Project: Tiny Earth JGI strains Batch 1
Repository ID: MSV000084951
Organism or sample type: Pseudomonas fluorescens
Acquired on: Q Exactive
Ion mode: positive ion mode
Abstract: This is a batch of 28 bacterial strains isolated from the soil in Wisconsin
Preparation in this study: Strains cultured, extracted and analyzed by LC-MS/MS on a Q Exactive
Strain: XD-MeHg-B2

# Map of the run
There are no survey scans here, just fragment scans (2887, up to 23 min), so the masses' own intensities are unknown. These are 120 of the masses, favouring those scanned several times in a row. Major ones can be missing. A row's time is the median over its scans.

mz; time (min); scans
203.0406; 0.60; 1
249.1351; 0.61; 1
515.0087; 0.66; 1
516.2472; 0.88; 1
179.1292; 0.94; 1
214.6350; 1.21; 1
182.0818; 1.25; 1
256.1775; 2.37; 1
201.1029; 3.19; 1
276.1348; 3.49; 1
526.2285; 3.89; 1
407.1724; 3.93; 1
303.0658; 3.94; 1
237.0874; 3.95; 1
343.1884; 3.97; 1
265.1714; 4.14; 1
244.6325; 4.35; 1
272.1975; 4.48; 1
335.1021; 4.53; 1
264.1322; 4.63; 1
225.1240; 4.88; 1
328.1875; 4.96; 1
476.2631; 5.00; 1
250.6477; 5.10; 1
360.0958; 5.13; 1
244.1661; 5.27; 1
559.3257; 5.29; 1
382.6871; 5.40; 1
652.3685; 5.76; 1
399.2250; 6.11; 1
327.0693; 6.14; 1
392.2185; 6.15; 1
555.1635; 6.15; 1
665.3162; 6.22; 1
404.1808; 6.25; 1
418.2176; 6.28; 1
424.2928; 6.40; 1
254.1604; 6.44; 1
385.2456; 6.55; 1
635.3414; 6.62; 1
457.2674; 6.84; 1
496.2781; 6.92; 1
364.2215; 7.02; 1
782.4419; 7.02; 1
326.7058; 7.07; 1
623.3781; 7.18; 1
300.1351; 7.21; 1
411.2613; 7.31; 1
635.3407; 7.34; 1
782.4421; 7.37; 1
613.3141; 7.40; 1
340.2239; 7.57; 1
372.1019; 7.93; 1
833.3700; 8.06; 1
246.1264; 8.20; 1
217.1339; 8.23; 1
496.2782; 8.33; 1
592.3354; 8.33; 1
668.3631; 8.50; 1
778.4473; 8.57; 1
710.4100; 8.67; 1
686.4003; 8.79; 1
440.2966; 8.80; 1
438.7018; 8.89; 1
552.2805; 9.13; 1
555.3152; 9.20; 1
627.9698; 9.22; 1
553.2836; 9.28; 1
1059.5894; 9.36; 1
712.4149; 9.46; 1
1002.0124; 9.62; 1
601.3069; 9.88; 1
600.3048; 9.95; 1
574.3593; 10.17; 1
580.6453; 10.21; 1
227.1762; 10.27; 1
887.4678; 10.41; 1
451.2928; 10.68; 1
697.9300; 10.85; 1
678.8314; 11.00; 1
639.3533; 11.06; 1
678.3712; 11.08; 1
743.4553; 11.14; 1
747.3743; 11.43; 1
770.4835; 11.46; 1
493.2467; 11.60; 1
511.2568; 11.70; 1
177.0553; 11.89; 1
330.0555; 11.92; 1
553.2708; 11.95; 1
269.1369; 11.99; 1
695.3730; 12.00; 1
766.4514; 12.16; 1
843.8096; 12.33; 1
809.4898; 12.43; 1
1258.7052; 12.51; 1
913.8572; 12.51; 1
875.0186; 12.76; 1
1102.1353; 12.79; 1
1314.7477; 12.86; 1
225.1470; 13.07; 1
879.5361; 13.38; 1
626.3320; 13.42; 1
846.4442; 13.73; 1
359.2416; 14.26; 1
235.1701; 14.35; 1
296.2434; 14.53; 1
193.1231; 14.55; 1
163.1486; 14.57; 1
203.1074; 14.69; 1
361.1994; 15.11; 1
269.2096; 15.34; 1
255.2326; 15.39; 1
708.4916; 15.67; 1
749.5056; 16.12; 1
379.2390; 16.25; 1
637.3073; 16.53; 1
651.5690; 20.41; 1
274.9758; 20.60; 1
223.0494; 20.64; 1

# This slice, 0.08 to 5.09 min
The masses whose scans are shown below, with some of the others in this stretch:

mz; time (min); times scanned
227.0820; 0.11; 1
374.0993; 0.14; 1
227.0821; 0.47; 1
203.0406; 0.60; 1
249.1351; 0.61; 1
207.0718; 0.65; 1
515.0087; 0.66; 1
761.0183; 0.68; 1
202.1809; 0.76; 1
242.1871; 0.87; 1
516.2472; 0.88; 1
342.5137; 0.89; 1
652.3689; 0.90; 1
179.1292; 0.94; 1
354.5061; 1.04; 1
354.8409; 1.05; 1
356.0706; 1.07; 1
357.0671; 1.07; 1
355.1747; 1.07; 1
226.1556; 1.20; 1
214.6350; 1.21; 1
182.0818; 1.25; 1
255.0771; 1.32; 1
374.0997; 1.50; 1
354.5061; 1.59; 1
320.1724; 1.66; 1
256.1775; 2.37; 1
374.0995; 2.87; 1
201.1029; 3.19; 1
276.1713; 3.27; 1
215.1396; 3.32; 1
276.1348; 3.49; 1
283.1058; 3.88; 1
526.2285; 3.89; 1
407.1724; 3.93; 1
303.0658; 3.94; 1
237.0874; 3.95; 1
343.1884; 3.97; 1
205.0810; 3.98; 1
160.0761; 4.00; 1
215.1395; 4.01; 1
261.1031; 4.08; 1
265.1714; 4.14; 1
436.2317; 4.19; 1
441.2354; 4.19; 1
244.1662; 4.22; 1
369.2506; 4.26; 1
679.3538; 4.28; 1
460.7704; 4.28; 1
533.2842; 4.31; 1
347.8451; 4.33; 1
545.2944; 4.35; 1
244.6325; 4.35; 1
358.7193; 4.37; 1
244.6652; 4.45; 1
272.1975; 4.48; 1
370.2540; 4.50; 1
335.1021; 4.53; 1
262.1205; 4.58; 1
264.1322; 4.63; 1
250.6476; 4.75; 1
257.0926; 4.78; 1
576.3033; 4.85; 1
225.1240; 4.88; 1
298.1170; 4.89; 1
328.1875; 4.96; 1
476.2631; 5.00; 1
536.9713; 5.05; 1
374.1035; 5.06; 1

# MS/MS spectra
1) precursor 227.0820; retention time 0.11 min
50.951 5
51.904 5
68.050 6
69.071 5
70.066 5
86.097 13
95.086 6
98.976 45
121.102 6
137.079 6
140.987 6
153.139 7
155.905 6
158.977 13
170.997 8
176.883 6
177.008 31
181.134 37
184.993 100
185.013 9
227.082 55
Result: Best ion formula, uncertain: C13H11N2O2+. This spectrum alone may not be enough to confirm it. Much of the strong signal is not assigned to this ion.

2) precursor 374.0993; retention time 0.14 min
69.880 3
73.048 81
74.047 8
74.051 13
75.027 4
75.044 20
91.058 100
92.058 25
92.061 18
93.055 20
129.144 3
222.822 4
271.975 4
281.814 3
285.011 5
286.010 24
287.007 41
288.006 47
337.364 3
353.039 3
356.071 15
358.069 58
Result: By mass alone: 93.055 C3H9O3+, 75.044 C3H7O2+.

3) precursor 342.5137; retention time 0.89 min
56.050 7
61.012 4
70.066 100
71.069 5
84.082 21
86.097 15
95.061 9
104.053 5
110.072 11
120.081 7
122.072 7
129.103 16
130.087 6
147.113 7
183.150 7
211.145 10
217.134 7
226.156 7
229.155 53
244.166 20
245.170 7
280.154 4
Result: By mass alone: 130.087 C6H12NO2+, 129.103 C6H13N2O+, 122.072 C6H8N3+, 120.081 C8H10N+, 110.072 C5H8N3+, 95.061 C5H7N2+, 86.097 C5H12N+, 84.082 C5H10N+.

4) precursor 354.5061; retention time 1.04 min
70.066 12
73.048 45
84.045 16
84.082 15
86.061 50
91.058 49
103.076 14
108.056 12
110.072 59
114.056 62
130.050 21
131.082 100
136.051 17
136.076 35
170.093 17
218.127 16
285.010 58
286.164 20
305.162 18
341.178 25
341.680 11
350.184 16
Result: By mass alone: 136.076 C8H10NO+, 131.082 C5H11N2O2+, 130.050 C5H8NO3+, 114.056 C5H8NO2+, 110.072 C5H8N3+, 108.056 C5H6N3+, 103.076 C5H11O2+, 86.061 C4H8NO+, 84.045 C4H6NO+.

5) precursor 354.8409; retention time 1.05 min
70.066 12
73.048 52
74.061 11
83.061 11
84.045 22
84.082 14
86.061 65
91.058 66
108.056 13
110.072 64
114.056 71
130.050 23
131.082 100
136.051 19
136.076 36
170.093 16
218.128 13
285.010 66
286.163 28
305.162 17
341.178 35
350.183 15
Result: By mass alone: 136.076 C8H10NO+, 131.082 C5H11N2O2+, 130.050 C5H8NO3+, 114.056 C5H8NO2+, 110.072 C5H8N3+, 108.056 C5H6N3+, 86.061 C4H8NO+, 84.045 C4H6NO+, 83.061 C4H7N2+.

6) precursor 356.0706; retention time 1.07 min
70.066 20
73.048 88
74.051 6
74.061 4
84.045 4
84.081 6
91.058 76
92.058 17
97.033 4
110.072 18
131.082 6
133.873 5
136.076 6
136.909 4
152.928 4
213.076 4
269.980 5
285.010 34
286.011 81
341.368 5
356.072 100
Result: By mass alone: 136.076 C8H10NO+, 131.082 C5H11N2O2+, 110.072 C5H8N3+, 84.081 C5H10N+, 84.045 C4H6NO+.

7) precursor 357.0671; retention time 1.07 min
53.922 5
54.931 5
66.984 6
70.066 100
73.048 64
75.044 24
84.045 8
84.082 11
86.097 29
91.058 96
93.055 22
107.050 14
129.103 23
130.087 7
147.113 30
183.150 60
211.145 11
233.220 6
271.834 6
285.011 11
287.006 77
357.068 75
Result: By mass alone: 147.113 C6H15N2O2+, 130.087 C6H12NO2+, 129.103 C6H13N2O+, 107.050 C7H7O+, 93.055 C3H9O3+, 84.045 C4H6NO+, 75.044 C3H7O2+.

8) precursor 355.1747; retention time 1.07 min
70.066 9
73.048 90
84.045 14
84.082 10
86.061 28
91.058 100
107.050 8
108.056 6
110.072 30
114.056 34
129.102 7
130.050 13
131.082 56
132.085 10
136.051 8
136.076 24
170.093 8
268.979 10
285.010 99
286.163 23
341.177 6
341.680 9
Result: By mass alone: 170.093 C7H12N3O2+, 136.076 C8H10NO+, 131.082 C5H11N2O2+, 130.050 C5H8NO3+, 129.102 C6H13N2O+, 114.056 C5H8NO2+, 110.072 C5H8N3+, 108.056 C5H6N3+, 107.050 C7H7O+, 86.061 C4H8NO+, 84.082 C5H10N+, 84.045 C4H6NO+.

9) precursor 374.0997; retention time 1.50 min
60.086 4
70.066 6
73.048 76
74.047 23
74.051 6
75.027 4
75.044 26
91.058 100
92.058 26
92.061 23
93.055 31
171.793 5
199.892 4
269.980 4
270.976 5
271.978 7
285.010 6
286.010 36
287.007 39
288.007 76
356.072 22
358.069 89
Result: By mass alone: 93.055 C3H9O3+, 75.044 C3H7O2+.

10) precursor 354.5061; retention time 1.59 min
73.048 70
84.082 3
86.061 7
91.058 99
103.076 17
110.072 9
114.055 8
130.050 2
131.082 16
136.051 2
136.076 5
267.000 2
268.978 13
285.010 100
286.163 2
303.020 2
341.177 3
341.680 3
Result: By mass alone: 136.076 C8H10NO+, 131.082 C5H11N2O2+, 114.055 C5H8NO2+, 110.072 C5H8N3+, 103.076 C5H11O2+, 86.061 C4H8NO+.

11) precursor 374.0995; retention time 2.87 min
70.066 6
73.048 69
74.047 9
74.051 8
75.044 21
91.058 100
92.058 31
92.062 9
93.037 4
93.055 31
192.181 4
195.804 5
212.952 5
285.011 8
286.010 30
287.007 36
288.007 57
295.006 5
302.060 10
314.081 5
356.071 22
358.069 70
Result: By mass alone: 93.055 C3H9O3+, 75.044 C3H7O2+.

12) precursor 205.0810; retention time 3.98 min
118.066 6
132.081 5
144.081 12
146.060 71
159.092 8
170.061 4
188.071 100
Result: By mass alone: 159.092 C10H11N2+, 144.081 C10H10N+, 118.066 C8H8N+.

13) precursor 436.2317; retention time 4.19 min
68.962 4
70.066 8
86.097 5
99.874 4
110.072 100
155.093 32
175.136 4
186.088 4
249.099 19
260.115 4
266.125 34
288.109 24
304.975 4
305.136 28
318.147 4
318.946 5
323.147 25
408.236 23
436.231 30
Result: Ion C19H30N7O5+, likely [M+H]+ of C19H29N7O5; structure open.
Assigned peaks: 70.066 C4H8N+; 86.097 C5H12N+; 110.072 C5H8N3+; 155.093 C6H11N4O+; 186.088 C7H12N3O3+; 249.099 C11H13N4O3+; 260.115 C12H14N5O2+; 266.125 C11H16N5O3+; 288.109 C13H14N5O3+; 305.136 C13H17N6O3+; 323.147 C13H19N6O4+; 408.236 C18H30N7O4+ (loss of CO); 436.231 C19H30N7O5+ precursor

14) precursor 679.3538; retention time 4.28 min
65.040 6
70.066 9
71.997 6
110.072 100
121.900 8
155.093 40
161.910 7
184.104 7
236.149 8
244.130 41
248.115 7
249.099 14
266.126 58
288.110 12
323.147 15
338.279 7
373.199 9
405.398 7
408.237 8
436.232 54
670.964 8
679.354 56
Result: Ion C29H47N10O9+, likely [M+H]+ of C29H46N10O9; structure open. Class: Polypeptides.
Assigned peaks: 65.040 C5H5+; 70.066 C4H8N+; 110.072 C5H8N3+; 155.093 C6H11N4O+; 236.149 C10H22NO5+; 244.130 C10H18N3O4+; 266.126 C11H16N5O3+; 288.110 C13H14N5O3+; 323.147 C13H19N6O4+; 338.279 C15H32N9+; 436.232 C19H30N7O5+; 679.354 C29H47N10O9+ precursor

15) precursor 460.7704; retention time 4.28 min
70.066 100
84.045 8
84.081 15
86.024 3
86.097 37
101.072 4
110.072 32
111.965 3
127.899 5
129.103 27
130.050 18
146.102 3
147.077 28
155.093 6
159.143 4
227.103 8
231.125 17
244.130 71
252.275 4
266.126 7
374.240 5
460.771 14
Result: By mass alone: 155.093 C6H11N4O+, 147.077 C5H11N2O3+, 130.050 C5H8NO3+, 129.103 C6H13N2O+, 110.072 C5H8N3+, 86.097 C5H12N+, 84.081 C5H10N+, 84.045 C4H6NO+.

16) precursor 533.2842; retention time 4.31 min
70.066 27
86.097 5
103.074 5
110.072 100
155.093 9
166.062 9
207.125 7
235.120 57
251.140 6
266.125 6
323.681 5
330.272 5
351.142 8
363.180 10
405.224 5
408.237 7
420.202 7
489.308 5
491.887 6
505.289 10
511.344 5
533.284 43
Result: Ion C24H37N8O6+, likely [M+H]+ of C24H36N8O6; structure open. Class: Carboxylic acids and derivatives.
Assigned peaks: 70.066 C4H8N+; 86.097 C5H12N+; 110.072 C5H8N3+; 155.093 C6H11N4O+; 166.062 C7H8N3O2+; 207.125 C10H15N4O+; 235.120 C11H15N4O2+; 251.140 C13H19N2O3+; 266.125 C11H16N5O3+; 351.142 C14H19N6O5+; 408.237 C18H30N7O4+; 505.289 C23H37N8O5+ (loss of CO); 533.284 C24H37N8O6+ precursor

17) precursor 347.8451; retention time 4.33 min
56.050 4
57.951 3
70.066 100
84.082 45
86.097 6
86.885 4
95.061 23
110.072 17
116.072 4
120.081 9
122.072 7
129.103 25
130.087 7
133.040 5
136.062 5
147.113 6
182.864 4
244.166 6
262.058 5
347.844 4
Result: By mass alone: 147.113 C6H15N2O2+, 130.087 C6H12NO2+, 129.103 C6H13N2O+, 122.072 C6H8N3+, 120.081 C8H10N+, 110.072 C5H8N3+, 95.061 C5H7N2+, 84.082 C5H10N+.

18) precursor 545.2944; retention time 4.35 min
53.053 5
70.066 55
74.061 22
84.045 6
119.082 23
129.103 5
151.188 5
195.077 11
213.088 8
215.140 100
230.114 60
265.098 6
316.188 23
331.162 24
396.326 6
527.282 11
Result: Ion C23H41N6O9+, likely [M+H]+ of C23H40N6O9; structure open.
Assigned peaks: 70.066 C4H8N+; 74.061 C3H8NO+; 84.045 C4H6NO+; 119.082 C4H11N2O2+; 129.103 C6H13N2O+; 195.077 C9H11N2O3+; 215.140 C10H19N2O3+; 230.114 C9H16N3O4+; 265.098 C16H13N2O2+; 316.188 C14H26N3O5+; 331.162 C13H23N4O6+

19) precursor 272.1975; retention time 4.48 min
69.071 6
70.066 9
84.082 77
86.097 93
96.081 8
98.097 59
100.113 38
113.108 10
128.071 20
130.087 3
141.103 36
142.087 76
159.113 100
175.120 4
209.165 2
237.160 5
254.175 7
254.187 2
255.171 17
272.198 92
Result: Ion C13H26N3O3+, likely [M+H]+ of C13H25N3O3; structure open. Class: Carboxylic acids and derivatives.
Assigned peaks: 69.071 C5H9+; 70.066 C4H8N+; 84.082 C5H10N+; 86.097 C5H12N+; 96.081 C6H10N+; 98.097 C6H12N+; 100.113 C6H14N+; 113.108 C6H13N2+; 128.071 C6H10NO2+; 141.103 C7H13N2O+; 142.087 C7H12NO2+; 159.113 C7H15N2O2+; 237.160 C13H21N2O2+ (loss of H2O + NH3); 255.171 C13H23N2O3+ (loss of NH3); 272.198 C13H26N3O3+ precursor

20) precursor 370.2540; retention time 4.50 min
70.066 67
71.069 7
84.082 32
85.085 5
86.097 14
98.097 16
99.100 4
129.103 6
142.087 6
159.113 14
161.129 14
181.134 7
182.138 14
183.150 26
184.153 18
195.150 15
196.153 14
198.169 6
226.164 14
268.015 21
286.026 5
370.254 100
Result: By mass alone: 161.129 C7H17N2O2+, 159.113 C7H15N2O2+, 142.087 C7H12NO2+, 129.103 C6H13N2O+, 98.097 C6H12N+.

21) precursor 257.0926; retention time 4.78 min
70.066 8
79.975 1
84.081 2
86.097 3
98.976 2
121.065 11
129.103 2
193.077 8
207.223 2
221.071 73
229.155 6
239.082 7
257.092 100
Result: Ion C14H13N2O3+, likely [M+H]+ of C14H12N2O3; structure open.
Assigned peaks: 70.066 C4H8N+; 121.065 C8H9O+; 193.077 C13H9N2+ (loss of CH2O2 + H2O); 221.071 C14H9N2O+ (loss of 2 H2O); 239.082 C14H11N2O2+ (loss of H2O); 257.092 C14H13N2O3+ precursor

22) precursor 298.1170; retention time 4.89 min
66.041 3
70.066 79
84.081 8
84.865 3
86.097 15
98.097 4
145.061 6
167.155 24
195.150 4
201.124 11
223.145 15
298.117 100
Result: Ion formula C14H17N3NaO3+; adduct and structure open. Class: Carboxylic acids and derivatives. Another ion of the same compound would help confirm this.
Assigned peaks: 70.066 C4H8N+; 84.081 C5H10N+; 86.097 C5H12N+; 98.097 C6H12N+; 145.061 C5H9N2O3+; 298.117 C14H17N3NaO3+ precursor

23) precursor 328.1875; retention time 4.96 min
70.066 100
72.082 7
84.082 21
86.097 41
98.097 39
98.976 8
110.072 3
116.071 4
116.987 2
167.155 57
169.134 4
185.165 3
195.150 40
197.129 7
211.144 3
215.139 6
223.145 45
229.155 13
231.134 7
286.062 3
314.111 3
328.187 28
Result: Ion C15H26N3O5+, likely [M+H]+ of C15H25N3O5; structure open.
Assigned peaks: 70.066 C4H8N+; 72.082 C4H10N+; 84.082 C5H10N+; 86.097 C5H12N+; 98.097 C6H12N+; 167.155 C10H19N2+; 195.150 C11H19N2O+; 197.129 C10H17N2O2+; 215.139 C10H19N2O3+; 223.145 C12H19N2O2+; 229.155 C11H21N2O3+ (loss of C4H5NO2); 231.134 C10H19N2O4+ (loss of C5H7NO); 328.187 C15H26N3O5+ precursor

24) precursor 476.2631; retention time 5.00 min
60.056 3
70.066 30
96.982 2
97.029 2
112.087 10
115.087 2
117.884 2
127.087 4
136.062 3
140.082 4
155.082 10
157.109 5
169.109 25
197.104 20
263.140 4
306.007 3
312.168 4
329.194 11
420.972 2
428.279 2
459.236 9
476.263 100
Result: Ion C22H34N7O5+, likely [M+H]+ of C22H33N7O5; structure open. Class: Polypeptides.
Assigned peaks: 70.066 C4H8N+; 97.029 C5H5O2+; 112.087 C5H10N3+; 115.087 C5H11N2O+; 127.087 C6H11N2O+; 136.062 C5H6N5+; 140.082 C6H10N3O+; 155.082 C7H11N2O2+; 157.109 C6H13N4O+; 169.109 C7H13N4O+; 197.104 C8H13N4O2+; 263.140 C14H19N2O3+; 312.168 C13H22N5O4+; 329.194 C13H25N6O4+; 459.236 C22H31N6O5+ (loss of NH3); 476.263 C22H34N7O5+ precursor
Ranked candidates for C22H33N7O5 [M+H]+: N=C(N)NCCCC(N)C(=O)NCC(=O)N1CCCC1C(=O)NC(Cc1ccccc1)C(=O)O (in silico) 0.16; something else 0.84

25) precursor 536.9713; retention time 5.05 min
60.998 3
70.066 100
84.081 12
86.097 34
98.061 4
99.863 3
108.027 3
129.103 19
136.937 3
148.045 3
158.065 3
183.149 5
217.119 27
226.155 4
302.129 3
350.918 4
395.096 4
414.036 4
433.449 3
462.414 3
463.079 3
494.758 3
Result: By mass alone: 129.103 C6H13N2O+, 86.097 C5H12N+, 84.081 C5H10N+.

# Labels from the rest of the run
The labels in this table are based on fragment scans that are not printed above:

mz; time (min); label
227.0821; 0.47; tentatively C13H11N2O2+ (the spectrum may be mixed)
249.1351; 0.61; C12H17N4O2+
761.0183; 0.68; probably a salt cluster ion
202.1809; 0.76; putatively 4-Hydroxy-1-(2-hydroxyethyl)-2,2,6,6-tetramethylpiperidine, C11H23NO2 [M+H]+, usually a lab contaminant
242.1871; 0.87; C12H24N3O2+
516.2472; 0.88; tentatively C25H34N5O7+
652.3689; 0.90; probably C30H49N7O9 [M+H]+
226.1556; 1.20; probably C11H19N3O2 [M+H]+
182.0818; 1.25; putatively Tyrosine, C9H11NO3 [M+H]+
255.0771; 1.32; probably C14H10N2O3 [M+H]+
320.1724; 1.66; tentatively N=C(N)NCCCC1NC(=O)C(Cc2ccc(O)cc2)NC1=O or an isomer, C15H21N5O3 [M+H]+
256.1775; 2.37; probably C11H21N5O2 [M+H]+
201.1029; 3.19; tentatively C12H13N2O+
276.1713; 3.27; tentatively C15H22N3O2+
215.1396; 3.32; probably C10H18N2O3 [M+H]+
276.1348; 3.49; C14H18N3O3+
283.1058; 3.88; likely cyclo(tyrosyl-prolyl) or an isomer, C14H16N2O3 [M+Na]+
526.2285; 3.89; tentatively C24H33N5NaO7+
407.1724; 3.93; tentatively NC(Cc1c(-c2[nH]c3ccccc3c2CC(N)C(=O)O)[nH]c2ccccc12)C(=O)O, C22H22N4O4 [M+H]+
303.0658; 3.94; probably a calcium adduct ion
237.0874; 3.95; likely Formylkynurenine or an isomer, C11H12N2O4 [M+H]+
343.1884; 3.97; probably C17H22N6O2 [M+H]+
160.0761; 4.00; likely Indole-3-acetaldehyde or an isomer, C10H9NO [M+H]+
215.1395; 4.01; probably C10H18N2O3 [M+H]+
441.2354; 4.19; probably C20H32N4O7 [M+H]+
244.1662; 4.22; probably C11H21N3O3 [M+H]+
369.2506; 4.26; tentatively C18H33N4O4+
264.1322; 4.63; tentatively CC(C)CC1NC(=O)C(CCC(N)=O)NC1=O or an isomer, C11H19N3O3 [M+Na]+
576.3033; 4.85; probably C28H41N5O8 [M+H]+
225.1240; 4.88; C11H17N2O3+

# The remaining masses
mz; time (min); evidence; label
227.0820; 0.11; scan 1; tentatively C13H11N2O2+ (the spectrum may be mixed)
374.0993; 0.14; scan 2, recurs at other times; unlabelled (perhaps background, or a peak's tail)
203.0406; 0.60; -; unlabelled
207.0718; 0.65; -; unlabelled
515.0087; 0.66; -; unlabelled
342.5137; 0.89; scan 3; unlabelled
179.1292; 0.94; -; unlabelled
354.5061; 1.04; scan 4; unlabelled
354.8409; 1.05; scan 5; unlabelled
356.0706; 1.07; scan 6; unlabelled
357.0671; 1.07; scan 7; unlabelled
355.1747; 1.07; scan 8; unlabelled
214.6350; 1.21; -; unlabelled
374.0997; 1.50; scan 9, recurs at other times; unlabelled (perhaps background, or a peak's tail)
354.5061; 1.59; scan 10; unlabelled
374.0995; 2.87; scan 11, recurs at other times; unlabelled (perhaps background, or a peak's tail)
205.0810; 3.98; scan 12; unlabelled
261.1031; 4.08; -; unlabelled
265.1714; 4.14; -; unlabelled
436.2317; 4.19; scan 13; probably C19H29N7O5 [M+H]+
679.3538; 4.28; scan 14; probably C29H46N10O9 [M+H]+
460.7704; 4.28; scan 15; unlabelled
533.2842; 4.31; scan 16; probably C24H36N8O6 [M+H]+
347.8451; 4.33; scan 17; unlabelled
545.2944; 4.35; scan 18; probably C23H40N6O9 [M+H]+
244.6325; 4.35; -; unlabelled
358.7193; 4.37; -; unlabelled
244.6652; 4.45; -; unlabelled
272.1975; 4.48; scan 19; probably C13H25N3O3 [M+H]+
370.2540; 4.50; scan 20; unlabelled
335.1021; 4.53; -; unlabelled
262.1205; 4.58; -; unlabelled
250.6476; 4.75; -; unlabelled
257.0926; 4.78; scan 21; probably C14H12N2O3 [M+H]+
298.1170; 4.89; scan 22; probably C14H17N3NaO3+
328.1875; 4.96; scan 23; probably C15H25N3O5 [M+H]+
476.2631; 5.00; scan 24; probably C22H33N7O5 [M+H]+
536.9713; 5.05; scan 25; unlabelled
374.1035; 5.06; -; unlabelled